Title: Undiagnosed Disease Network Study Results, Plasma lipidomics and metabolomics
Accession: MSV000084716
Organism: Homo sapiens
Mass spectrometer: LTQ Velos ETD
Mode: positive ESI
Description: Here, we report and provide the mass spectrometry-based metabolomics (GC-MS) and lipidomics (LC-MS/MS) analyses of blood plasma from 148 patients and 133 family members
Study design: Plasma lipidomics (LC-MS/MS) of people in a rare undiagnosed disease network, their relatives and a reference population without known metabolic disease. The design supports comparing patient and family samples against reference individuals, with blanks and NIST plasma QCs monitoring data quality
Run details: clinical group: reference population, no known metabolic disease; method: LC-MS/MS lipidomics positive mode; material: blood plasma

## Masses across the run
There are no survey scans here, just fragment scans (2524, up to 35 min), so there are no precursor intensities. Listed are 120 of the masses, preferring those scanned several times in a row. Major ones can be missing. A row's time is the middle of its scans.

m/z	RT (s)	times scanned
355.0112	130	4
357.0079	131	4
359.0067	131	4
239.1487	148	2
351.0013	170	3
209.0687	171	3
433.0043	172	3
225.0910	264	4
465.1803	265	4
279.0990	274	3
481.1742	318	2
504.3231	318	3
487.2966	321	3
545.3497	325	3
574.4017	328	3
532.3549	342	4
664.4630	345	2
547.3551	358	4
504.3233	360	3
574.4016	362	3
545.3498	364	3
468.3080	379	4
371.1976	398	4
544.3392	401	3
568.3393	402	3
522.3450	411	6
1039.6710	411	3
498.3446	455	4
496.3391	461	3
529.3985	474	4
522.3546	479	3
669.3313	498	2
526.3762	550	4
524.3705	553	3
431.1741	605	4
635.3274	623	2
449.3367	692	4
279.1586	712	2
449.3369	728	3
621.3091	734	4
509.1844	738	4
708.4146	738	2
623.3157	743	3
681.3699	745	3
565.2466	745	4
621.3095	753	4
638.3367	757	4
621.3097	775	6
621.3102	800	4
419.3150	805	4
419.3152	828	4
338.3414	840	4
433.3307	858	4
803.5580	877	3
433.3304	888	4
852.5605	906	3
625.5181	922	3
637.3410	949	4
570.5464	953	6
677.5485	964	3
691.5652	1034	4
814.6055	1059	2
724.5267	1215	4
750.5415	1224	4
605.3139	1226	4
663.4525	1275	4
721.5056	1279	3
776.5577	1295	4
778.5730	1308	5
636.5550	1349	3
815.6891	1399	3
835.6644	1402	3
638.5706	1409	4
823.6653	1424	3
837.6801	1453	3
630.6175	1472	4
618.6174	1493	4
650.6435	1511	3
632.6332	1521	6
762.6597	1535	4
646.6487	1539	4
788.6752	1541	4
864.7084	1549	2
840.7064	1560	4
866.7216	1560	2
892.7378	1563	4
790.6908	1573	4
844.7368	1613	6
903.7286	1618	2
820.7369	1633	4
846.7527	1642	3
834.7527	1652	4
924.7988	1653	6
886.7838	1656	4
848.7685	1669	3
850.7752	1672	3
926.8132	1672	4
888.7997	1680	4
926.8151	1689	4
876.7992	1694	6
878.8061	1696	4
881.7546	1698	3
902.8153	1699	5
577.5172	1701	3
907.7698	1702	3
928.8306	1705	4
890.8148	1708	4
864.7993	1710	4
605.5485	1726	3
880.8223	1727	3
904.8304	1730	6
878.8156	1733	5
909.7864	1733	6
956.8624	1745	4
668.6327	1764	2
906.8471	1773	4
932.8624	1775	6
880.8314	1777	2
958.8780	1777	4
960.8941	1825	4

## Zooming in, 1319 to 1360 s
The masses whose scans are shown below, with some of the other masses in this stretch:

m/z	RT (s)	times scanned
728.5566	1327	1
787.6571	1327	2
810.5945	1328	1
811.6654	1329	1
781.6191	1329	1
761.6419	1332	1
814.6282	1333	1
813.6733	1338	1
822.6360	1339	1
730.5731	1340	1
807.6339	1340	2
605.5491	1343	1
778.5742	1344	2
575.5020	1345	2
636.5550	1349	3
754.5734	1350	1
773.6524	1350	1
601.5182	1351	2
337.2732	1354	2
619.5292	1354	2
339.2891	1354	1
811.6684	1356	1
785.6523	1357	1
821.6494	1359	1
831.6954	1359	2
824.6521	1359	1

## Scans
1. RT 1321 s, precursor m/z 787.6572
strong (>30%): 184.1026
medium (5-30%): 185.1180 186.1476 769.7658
Ion formula probably C45H90N2O6P+. The selected precursor is its M+2 isotope peak.

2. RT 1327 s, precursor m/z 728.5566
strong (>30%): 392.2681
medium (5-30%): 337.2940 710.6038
Ion formula probably C41H79NO7P+. Class: Glycerophospholipids. This scan alone may not settle the call.

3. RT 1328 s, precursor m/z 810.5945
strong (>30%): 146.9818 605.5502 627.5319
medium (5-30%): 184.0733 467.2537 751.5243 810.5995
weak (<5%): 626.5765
Ion formula probably C44H86NNaO8P+. This scan alone may not settle the call.
Assigned peaks:
- m/z 146.9818 C2H5NaO4P+
- m/z 467.2537 C23H41NaO6P+
- m/z 751.5243 C41H77NaO8P+
- m/z 810.5995 C44H86NNaO8P+ (precursor)

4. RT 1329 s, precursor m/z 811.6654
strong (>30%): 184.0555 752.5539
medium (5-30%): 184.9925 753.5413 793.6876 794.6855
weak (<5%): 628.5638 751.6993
Ion formula probably C47H92N2O6P+. This scan alone may not settle the call. Much of the strong signal is not assigned to this ion.

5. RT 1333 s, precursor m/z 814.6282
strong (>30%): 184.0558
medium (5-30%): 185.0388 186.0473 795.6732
Composition C46H89NO8P+; not identified further. This scan alone may not settle the call. Much of the strong signal is not assigned to this ion.

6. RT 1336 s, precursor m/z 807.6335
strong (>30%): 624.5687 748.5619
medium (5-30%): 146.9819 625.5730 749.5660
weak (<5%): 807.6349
A weak lead: SM 40:2;O2, C45H89N2O6P, [M+Na]+.
Assigned peaks:
- m/z 146.9819 C2H5NaO4P+
- m/z 748.5619 C42H80NNaO6P+
- m/z 807.6349 C45H89N2NaO6P+ (precursor)

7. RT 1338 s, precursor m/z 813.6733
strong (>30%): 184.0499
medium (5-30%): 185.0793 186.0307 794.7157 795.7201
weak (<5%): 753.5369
A weak lead: SM 42:3;O2, C47H91N2O6P, [M+H]+. The selected precursor is its M+2 isotope peak.

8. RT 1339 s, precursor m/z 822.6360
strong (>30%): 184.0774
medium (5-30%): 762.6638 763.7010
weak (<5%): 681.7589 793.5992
Ion formula probably C48H89NO7P+.

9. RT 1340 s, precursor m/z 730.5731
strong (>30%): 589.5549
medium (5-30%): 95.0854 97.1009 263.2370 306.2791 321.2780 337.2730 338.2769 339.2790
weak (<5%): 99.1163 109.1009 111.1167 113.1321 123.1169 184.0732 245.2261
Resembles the [M+H]+ spectrum of PE 40:2 (m/z 800.6164); the precursor differs by -C4H6O. Likely C41H80NO7P, observed as [M+H]+. The formula is firmer than the structure.
Assigned peaks:
- m/z 95.0854 C7H11+
- m/z 97.1009 C7H13+
- m/z 109.1009 C8H13+
- m/z 111.1167 C8H15+
- m/z 123.1169 C9H15+
- m/z 184.0732 C5H15NO4P+
- m/z 245.2261 C18H29+
- m/z 263.2370 C18H31O+
- m/z 306.2791 C20H36NO+
- m/z 337.2730 C21H37O3+
- m/z 589.5549 C39H73O3+

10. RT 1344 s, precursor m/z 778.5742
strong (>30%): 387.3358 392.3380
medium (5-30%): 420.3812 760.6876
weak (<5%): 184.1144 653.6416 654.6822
Ion formula probably C45H81NO7P+. This scan alone may not settle the call.

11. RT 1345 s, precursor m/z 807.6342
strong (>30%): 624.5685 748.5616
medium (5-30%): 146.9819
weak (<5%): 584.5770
A weak lead: SM 40:2;O2, C45H89N2O6P, [M+Na]+.
Assigned peaks:
- m/z 146.9819 C2H5NaO4P+
- m/z 748.5616 C42H80NNaO6P+

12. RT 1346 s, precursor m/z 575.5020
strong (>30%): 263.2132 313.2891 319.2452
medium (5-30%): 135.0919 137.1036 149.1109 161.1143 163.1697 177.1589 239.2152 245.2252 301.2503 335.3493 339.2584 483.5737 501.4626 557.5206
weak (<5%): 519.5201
Ion formula probably C37H67O4+. This scan alone may not settle the call.

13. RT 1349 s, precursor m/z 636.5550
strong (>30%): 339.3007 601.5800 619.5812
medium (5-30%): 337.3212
Ion formula probably C39H74NO5+. This scan alone may not settle the call. Much of the strong signal is not assigned to this ion.

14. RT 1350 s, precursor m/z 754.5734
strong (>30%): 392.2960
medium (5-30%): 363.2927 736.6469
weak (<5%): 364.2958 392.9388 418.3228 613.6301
Ion formula probably C43H81NO7P+. Class: Glycerophospholipids.
Assigned peaks:
- m/z 363.2927 C26H37N+•
- m/z 392.2960 C27H38NO+

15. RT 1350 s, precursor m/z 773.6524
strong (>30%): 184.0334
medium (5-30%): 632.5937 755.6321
Ion formula probably C44H90N2O6P+. This scan alone may not settle the call. Much of the strong signal is not assigned to this ion.

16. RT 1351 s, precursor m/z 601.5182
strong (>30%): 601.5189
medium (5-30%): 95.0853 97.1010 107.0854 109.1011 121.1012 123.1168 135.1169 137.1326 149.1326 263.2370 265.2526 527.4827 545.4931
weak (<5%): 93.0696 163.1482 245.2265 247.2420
Ion formula probably C39H69O4+.
Assigned peaks:
- m/z 93.0696 C7H9+
- m/z 95.0853 C7H11+
- m/z 97.1010 C7H13+
- m/z 107.0854 C8H11+
- m/z 109.1011 C8H13+
- m/z 121.1012 C9H13+
- m/z 123.1168 C9H15+
- m/z 135.1169 C10H15+
- m/z 137.1326 C10H17+
- m/z 149.1326 C11H17+
- m/z 163.1482 C12H19+
- m/z 245.2265 C18H29+
- m/z 247.2420 C18H31+
- m/z 263.2370 C18H31O+
- m/z 265.2526 C18H33O+
- m/z 527.4827 C36H63O2+
- m/z 545.4931 C36H65O3+
- m/z 601.5189 C39H69O4+ (precursor)

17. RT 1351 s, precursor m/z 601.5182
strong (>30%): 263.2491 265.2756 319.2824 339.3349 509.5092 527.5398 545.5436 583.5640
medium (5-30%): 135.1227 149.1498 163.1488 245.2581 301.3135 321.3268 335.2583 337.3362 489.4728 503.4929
Ion formula probably C39H69O4+.

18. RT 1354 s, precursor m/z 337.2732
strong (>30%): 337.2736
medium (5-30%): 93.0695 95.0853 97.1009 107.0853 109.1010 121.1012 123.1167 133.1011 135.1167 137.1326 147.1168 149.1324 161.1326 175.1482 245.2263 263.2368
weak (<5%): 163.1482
Composition C21H37O3+; not identified further.
Assigned peaks:
- m/z 93.0695 C7H9+
- m/z 95.0853 C7H11+
- m/z 97.1009 C7H13+
- m/z 107.0853 C8H11+
- m/z 109.1010 C8H13+
- m/z 121.1012 C9H13+
- m/z 123.1167 C9H15+
- m/z 133.1011 C10H13+
- m/z 135.1167 C10H15+
- m/z 137.1326 C10H17+
- m/z 147.1168 C11H15+
- m/z 149.1324 C11H17+
- m/z 161.1326 C12H17+
- m/z 163.1482 C12H19+
- m/z 175.1482 C13H19+
- m/z 245.2263 C18H29+
- m/z 263.2368 C18H31O+
- m/z 337.2736 C21H37O3+ (precursor)

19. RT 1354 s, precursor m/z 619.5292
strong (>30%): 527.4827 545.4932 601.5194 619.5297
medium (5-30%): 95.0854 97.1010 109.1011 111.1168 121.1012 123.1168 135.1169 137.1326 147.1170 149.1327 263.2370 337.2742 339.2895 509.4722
Ion C39H71O5+, likely [M+H]+ of C39H70O5; structure open.
Assigned peaks:
- m/z 95.0854 C7H11+
- m/z 97.1010 C7H13+
- m/z 109.1011 C8H13+
- m/z 111.1168 C8H15+
- m/z 121.1012 C9H13+
- m/z 123.1168 C9H15+
- m/z 135.1169 C10H15+
- m/z 137.1326 C10H17+
- m/z 147.1170 C11H15+
- m/z 149.1327 C11H17+
- m/z 263.2370 C18H31O+
- m/z 337.2742 C21H37O3+
- m/z 339.2895 C21H39O3+
- m/z 509.4722 C36H61O+
- m/z 527.4827 C36H63O2+
- m/z 545.4932 C36H65O3+
- m/z 601.5194 C39H69O4+
- m/z 619.5297 C39H71O5+ (precursor)

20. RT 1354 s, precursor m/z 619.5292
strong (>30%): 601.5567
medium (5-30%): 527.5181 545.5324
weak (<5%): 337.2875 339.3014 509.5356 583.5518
Likely inorganic or metal-containing ion.

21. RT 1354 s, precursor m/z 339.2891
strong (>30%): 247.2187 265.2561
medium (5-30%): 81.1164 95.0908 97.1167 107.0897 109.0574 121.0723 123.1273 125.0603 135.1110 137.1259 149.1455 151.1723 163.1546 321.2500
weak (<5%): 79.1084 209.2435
Composition C21H39O3+; not identified further. This scan alone may not settle the call.

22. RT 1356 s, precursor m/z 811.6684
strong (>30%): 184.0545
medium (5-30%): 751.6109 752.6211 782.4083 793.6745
Ion formula probably C47H92N2O6P+. This scan alone may not settle the call. Much of the strong signal is not assigned to this ion.

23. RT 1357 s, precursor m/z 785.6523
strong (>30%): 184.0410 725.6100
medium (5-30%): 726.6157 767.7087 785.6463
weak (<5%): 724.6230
Ion formula probably C45H90N2O6P+. This scan alone may not settle the call.

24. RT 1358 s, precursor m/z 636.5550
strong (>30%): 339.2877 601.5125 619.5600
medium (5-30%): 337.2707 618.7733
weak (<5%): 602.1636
Elutes with scan 19, and the two masses fit one molecule, C39H70O5, as [M+H]+ there and [M+NH4]+ here. So this ion is probably C39H74NO5+.

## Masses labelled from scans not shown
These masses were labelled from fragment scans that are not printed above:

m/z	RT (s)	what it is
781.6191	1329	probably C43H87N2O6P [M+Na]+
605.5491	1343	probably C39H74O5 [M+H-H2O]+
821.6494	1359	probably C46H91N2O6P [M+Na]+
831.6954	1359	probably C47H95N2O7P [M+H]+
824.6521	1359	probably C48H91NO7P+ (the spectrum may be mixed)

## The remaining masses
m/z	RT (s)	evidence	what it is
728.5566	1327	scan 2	tentatively C41H79NO7P+
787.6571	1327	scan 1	perhaps an isotope peak of C45H90N2O6P+
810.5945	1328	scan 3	tentatively C44H86NNaO8P+
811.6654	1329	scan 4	tentatively C47H92N2O6P+ (the spectrum may be mixed)
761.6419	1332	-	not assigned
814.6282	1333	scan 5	probably C46H89NO8P+ (the spectrum may be mixed)
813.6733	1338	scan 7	perhaps an isotope peak of C47H92N2O6P+
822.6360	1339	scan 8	tentatively C48H89NO7P+
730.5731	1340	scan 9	probably C41H80NO7P [M+H]+
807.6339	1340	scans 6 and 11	tentatively SM 40:2;O2, C45H89N2O6P [M+Na]+
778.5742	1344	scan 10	tentatively C45H81NO7P+
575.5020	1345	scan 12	tentatively C37H67O4+
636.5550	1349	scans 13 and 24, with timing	probably [M+NH4]+ of the molecule that gives 619.5292 (C39H70O5)
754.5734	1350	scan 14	tentatively C43H81NO7P+
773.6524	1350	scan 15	tentatively C44H90N2O6P+ (the spectrum may be mixed)
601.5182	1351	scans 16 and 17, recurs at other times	tentatively C39H69O4+ (perhaps background, or a peak's tail)
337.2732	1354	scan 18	C21H37O3+
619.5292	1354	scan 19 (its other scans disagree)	probably C39H70O5 [M+H]+
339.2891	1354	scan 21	probably C21H39O3+
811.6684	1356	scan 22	tentatively C47H92N2O6P+ (the spectrum may be mixed)
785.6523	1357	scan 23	tentatively C45H90N2O6P+

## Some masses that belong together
- At 1354 s, 2 masses probably come from one molecule, C39H70O5: 619.5292 [M+H]+ and 636.5550 [M+NH4]+.